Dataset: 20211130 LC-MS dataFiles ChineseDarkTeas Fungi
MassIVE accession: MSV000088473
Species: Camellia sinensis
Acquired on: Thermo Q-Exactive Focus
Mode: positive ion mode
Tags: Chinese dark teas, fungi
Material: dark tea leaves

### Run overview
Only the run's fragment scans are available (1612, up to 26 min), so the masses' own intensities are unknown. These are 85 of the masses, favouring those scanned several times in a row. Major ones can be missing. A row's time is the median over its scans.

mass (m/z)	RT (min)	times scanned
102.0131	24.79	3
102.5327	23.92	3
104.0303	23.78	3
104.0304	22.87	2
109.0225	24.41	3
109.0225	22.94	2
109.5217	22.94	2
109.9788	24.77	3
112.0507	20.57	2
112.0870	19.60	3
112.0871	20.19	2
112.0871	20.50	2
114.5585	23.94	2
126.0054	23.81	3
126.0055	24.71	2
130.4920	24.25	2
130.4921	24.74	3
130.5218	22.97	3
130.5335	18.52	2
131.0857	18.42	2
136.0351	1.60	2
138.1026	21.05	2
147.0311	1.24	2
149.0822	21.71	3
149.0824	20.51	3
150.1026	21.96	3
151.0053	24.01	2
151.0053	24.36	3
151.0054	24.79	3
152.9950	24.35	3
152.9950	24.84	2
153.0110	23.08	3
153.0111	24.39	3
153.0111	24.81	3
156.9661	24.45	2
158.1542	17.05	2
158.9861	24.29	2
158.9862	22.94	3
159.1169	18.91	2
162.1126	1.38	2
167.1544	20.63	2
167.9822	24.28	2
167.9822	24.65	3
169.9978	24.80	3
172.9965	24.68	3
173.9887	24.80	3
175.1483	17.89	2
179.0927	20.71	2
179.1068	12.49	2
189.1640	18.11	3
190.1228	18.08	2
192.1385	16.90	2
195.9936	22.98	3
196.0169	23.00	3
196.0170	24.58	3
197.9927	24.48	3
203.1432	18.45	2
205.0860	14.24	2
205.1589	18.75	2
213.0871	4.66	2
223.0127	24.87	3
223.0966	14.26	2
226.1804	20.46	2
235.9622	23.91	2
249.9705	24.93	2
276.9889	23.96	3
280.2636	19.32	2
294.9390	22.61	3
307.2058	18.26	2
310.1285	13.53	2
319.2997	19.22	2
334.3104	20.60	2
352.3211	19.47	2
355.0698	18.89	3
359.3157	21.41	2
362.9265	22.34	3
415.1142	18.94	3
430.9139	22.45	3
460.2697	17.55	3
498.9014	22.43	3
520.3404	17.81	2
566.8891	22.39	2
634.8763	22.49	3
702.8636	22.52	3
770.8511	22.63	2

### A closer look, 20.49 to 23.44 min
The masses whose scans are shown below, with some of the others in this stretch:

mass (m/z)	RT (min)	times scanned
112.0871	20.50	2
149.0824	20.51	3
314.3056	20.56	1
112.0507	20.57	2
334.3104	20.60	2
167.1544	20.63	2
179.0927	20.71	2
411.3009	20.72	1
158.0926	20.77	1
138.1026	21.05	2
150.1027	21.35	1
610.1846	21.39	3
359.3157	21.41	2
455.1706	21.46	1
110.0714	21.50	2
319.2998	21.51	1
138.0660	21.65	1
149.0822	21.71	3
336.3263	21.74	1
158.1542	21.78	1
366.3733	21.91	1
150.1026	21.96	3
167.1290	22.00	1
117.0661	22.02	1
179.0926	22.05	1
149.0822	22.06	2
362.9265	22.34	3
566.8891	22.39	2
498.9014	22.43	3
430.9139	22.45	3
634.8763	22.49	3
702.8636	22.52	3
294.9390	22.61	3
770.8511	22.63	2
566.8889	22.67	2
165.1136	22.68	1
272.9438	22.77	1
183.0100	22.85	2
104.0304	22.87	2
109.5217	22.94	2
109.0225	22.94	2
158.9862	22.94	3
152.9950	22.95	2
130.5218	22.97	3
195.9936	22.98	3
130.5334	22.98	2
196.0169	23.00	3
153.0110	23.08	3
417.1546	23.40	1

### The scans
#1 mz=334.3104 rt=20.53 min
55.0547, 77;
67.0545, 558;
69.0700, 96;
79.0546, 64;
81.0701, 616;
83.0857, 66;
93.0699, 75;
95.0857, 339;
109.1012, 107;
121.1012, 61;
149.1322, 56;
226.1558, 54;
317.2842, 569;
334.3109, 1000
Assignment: Ion formula C22H40NO+; adduct and structure open. Estimated probability 1.00.
Peaks: m/z 55.0547 C4H7+; m/z 67.0545 C5H7+; m/z 69.0700 C5H9+; m/z 79.0546 C6H7+; m/z 81.0701 C6H9+; m/z 83.0857 C6H11+; m/z 93.0699 C7H9+; m/z 95.0857 C7H11+; m/z 109.1012 C8H13+; m/z 121.1012 C9H13+; m/z 149.1322 C11H17+ (C11H23NO lost); m/z 317.2842 C22H37O+ (NH3 lost); m/z 334.3109 C22H40NO+ precursor

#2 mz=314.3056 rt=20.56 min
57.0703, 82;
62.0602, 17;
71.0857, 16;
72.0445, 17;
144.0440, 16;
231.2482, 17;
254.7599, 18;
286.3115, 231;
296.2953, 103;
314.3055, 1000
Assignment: C19H40NO2+; most likely C19H39NO2 as [M+H]+. No structure assigned. Estimated probability 0.79.
Peaks: m/z 57.0703 C4H9+; m/z 62.0602 C2H8NO+; m/z 71.0857 C5H11+; m/z 72.0445 C3H6NO+; m/z 286.3115 C18H40NO+ (CO lost); m/z 296.2953 C19H38NO+ (H2O lost); m/z 314.3055 C19H40NO2+ precursor

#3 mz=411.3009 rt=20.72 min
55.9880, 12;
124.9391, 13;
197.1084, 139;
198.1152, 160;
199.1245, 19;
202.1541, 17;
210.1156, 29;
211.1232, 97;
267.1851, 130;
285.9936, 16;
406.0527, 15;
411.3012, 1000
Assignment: Ion formula probably C26H39N2O2+. Estimated probability 0.55.
Peaks: m/z 197.1084 C13H13N2+; m/z 198.1152 C13H14N2+•; m/z 210.1156 C14H14N2+•; m/z 211.1232 C14H15N2+; m/z 411.3012 C26H39N2O2+ precursor

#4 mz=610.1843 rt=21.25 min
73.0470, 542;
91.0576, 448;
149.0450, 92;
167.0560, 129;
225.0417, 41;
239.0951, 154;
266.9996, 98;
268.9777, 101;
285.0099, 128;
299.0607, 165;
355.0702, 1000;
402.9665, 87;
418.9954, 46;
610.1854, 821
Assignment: Likely siloxane background ion. Estimated probability 0.95.

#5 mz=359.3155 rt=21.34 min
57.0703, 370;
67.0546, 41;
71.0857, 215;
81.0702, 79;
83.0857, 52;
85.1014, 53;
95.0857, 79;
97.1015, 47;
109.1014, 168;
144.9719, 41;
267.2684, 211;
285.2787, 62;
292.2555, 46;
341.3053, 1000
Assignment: Level 3: C21H42O4 | [M+H]+ | MG 18:0 or isomer. Class: monoacylglycerol.
Peaks: m/z 57.0703 C4H9+; m/z 67.0546 C5H7+; m/z 71.0857 C5H11+; m/z 81.0702 C6H9+; m/z 83.0857 C6H11+; m/z 85.1014 C6H13+; m/z 95.0857 C7H11+; m/z 97.1015 C7H13+; m/z 109.1014 C8H13+; m/z 267.2684 C18H35O+ (C3H8O3 lost); m/z 285.2787 C18H37O2+ (C3H6O2 lost); m/z 341.3053 C21H41O3+ (H2O lost)

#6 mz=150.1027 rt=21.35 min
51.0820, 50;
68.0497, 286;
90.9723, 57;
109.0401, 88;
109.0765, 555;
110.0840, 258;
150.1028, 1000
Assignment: Ion formula C8H12N3+; adduct and structure open. Estimated probability 1.00.
Peaks: m/z 68.0497 C4H6N+ (C4H6N2 lost); m/z 109.0765 C6H9N2+ (C2H3N lost); m/z 150.1028 C8H12N3+ precursor

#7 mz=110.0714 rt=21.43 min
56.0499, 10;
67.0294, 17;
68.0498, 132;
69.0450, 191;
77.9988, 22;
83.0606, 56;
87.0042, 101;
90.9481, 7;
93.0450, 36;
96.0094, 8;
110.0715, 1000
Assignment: Ion formula C5H8N3+; adduct and structure open. Estimated probability 1.00.
Peaks: m/z 56.0499 C3H6N+ (C2H2N2 lost); m/z 67.0294 C3H3N2+ (C2H5N lost); m/z 68.0498 C4H6N+ (CH2N2 lost); m/z 69.0450 C3H5N2+ (C2H3N lost); m/z 83.0606 C4H7N2+ (HCN lost); m/z 93.0450 C5H5N2+ (NH3 lost); m/z 110.0715 C5H8N3+ precursor

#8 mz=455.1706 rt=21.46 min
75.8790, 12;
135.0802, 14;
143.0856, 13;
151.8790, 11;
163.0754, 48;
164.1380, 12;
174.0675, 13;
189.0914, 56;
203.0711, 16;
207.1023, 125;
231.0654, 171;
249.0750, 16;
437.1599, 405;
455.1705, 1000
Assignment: Ion formula probably C25H27O8+. Estimated probability 0.67.
Peaks: m/z 163.0754 C10H11O2+; m/z 189.0914 C12H13O2+; m/z 203.0711 C12H11O3+; m/z 207.1023 C12H15O3+; m/z 231.0654 C13H11O4+; m/z 437.1599 C25H25O7+ (H2O lost); m/z 455.1705 C25H27O8+ precursor

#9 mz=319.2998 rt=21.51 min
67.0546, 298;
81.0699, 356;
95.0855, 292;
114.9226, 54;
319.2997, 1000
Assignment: Ion formula C22H39O+; adduct and structure open. Estimated probability 0.98.
Peaks: m/z 67.0546 C5H7+; m/z 81.0699 C6H9+; m/z 95.0855 C7H11+; m/z 319.2997 C22H39O+ precursor

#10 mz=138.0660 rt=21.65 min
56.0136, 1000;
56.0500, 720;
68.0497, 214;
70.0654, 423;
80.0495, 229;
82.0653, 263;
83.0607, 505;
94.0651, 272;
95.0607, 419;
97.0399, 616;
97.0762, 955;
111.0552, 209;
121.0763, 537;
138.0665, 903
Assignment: Ion formula C6H8N3O+; adduct and structure open. Estimated probability 1.00.
Peaks: m/z 56.0136 C2H2NO+ (C4H6N2 lost); m/z 56.0500 C3H6N+ (C3H2N2O lost); m/z 68.0497 C4H6N+ (C2H2N2O lost); m/z 70.0654 C4H8N+ (C2N2O lost); m/z 80.0495 C5H6N+ (CH2N2O lost); m/z 82.0653 C5H8N+ (CN2O lost); m/z 83.0607 C4H7N2+ (C2HNO lost); m/z 95.0607 C5H7N2+ (HNCO lost); m/z 97.0399 C4H5N2O+ (C2H3N lost); m/z 111.0552 C5H7N2O+ (HCN lost); m/z 138.0665 C6H8N3O+ precursor

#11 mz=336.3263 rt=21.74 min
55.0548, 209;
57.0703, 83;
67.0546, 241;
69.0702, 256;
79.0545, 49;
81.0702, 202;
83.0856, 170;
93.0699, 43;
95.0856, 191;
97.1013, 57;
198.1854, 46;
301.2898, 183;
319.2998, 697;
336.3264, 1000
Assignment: Ion formula C22H42NO+; adduct and structure open. Estimated probability 0.99.
Peaks: m/z 55.0548 C4H7+; m/z 57.0703 C4H9+; m/z 67.0546 C5H7+; m/z 69.0702 C5H9+; m/z 79.0545 C6H7+; m/z 81.0702 C6H9+; m/z 83.0856 C6H11+; m/z 93.0699 C7H9+; m/z 95.0856 C7H11+; m/z 97.1013 C7H13+; m/z 198.1854 C12H24NO+ (C10H18 lost); m/z 301.2898 C22H37+ (H2O + NH3 lost); m/z 319.2998 C22H39O+ (NH3 lost); m/z 336.3264 C22H42NO+ precursor

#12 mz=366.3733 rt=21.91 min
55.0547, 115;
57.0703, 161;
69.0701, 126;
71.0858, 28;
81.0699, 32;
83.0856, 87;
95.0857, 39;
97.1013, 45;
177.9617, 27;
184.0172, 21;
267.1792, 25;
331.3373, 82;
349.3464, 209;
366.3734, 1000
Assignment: Ion formula C24H48NO+; adduct and structure open. Estimated probability 0.99.
Peaks: m/z 55.0547 C4H7+; m/z 57.0703 C4H9+; m/z 69.0701 C5H9+; m/z 71.0858 C5H11+; m/z 81.0699 C6H9+; m/z 83.0856 C6H11+; m/z 95.0857 C7H11+; m/z 97.1013 C7H13+; m/z 331.3373 C24H43+ (H2O + NH3 lost); m/z 349.3464 C24H45O+ (NH3 lost); m/z 366.3734 C24H48NO+ precursor

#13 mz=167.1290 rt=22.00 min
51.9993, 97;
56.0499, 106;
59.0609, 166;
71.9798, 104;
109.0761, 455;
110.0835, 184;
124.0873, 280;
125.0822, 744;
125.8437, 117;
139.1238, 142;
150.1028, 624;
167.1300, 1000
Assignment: Ion formula C8H15N4+; adduct and structure open. Estimated probability 0.97.
Peaks: m/z 56.0499 C3H6N+ (C5H9N3 lost); m/z 59.0609 C2H7N2+ (C6H8N2 lost); m/z 109.0761 C6H9N2+ (C2H6N2 lost); m/z 124.0873 C6H10N3+ (C2H5N lost); m/z 125.0822 C5H9N4+ (C3H6 lost); m/z 150.1028 C8H12N3+ (NH3 lost); m/z 167.1300 C8H15N4+ precursor

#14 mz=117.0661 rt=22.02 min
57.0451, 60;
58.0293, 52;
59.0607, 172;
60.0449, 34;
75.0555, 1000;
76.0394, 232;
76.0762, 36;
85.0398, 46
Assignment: C4H9N2O2+; most likely C4H8N2O2 as [M+H]+. No structure assigned. Estimated probability 0.95.
Peaks: m/z 57.0451 C2H5N2+ (C2H4O2 lost); m/z 58.0293 C2H4NO+ (C2H5NO lost); m/z 59.0607 C2H7N2+ (C2H2O2 lost); m/z 75.0555 C2H7N2O+ (C2H2O lost); m/z 76.0394 C2H6NO2+ (C2H3N lost); m/z 85.0398 C3H5N2O+ (CH4O lost)
Chance of each structure for C4H8N2O2 [M+H]+: 0.08 N-[(Z)-methoxyiminomethyl]acetamide, CON=CNC(C)=O; 0.07 CC(=O)NNC(C)=O; 0.05 methyl N'-acetylcarbamimidate, COC(N)=NC(C)=O; 0.80 none of these

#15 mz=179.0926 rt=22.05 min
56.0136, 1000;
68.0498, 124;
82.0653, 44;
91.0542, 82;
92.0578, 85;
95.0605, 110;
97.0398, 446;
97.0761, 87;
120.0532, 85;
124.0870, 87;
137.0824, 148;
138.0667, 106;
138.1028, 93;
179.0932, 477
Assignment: Ion formula C8H11N4O+; adduct and structure open. Estimated probability 0.93.
Peaks: m/z 56.0136 C2H2NO+ (C6H9N3 lost); m/z 68.0498 C4H6N+ (C4H5N3O lost); m/z 82.0653 C5H8N+ (C3H3N3O lost); m/z 95.0605 C5H7N2+ (C3H4N2O lost); m/z 97.0398 C4H5N2O+ (C4H6N2 lost); m/z 97.0761 C5H9N2+ (C3H2N2O lost); m/z 124.0870 C6H10N3+ (C2HNO lost); m/z 137.0824 C6H9N4+ (C2H2O lost); m/z 138.0667 C6H8N3O+ (C2H3N lost); m/z 179.0932 C8H11N4O+ precursor

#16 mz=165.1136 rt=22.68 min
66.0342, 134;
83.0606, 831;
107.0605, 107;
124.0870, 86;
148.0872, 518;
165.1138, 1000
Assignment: Ion formula C8H13N4+; adduct and structure open. Estimated probability 1.00.
Peaks: m/z 66.0342 C4H4N+ (C4H9N3 lost); m/z 83.0606 C4H7N2+ (C4H6N2 lost); m/z 107.0605 C6H7N2+ (C2H6N2 lost); m/z 124.0870 C6H10N3+ (C2H3N lost); m/z 148.0872 C8H10N3+ (NH3 lost); m/z 165.1138 C8H13N4+ precursor

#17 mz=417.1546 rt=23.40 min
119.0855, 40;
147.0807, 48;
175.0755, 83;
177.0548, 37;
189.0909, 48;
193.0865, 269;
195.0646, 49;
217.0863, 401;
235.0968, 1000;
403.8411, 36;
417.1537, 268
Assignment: Ion formula C22H25O8+; adduct and structure open. Estimated probability 1.00.
Peaks: m/z 147.0807 C10H11O+; m/z 175.0755 C11H11O2+; m/z 189.0909 C12H13O2+; m/z 193.0865 C11H13O3+; m/z 217.0863 C13H13O3+; m/z 235.0968 C13H15O4+ (C9H10O4 lost); m/z 417.1537 C22H25O8+ precursor

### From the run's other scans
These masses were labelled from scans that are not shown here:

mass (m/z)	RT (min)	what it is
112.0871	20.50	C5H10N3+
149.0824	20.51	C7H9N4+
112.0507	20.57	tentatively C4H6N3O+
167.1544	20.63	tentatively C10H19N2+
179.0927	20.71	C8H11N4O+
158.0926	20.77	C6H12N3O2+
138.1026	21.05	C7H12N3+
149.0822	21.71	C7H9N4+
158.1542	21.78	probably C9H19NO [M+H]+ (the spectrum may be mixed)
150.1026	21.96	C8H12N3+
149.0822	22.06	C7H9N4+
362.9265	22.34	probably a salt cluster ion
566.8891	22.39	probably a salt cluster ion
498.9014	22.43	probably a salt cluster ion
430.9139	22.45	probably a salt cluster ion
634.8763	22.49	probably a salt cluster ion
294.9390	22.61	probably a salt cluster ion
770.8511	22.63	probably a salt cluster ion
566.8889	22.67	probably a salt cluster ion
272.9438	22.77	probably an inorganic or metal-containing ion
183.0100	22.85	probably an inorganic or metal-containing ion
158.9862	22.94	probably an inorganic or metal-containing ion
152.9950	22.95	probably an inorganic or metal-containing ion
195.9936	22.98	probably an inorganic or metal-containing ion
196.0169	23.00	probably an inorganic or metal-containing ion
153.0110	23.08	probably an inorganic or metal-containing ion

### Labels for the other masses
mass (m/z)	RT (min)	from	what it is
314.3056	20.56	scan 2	probably C19H39NO2 [M+H]+
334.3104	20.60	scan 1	C22H40NO+
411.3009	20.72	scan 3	tentatively C26H39N2O2+
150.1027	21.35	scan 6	C8H12N3+
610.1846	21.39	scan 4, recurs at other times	probably a siloxane background ion (perhaps background, or a peak's tail)
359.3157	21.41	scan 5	tentatively MG 18:0 or an isomer, C21H42O4 [M+H]+
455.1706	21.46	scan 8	tentatively C25H27O8+
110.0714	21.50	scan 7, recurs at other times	C5H8N3+ (perhaps background, or a peak's tail)
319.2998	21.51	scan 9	C22H39O+
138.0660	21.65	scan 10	C6H8N3O+
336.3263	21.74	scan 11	C22H42NO+
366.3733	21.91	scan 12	C24H48NO+
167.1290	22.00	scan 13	C8H15N4+
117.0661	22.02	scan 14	probably C4H8N2O2 [M+H]+
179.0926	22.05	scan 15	C8H11N4O+
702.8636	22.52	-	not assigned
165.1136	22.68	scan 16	C8H13N4+
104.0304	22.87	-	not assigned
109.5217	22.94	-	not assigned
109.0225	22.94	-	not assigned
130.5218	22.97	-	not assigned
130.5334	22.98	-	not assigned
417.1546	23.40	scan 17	C22H25O8+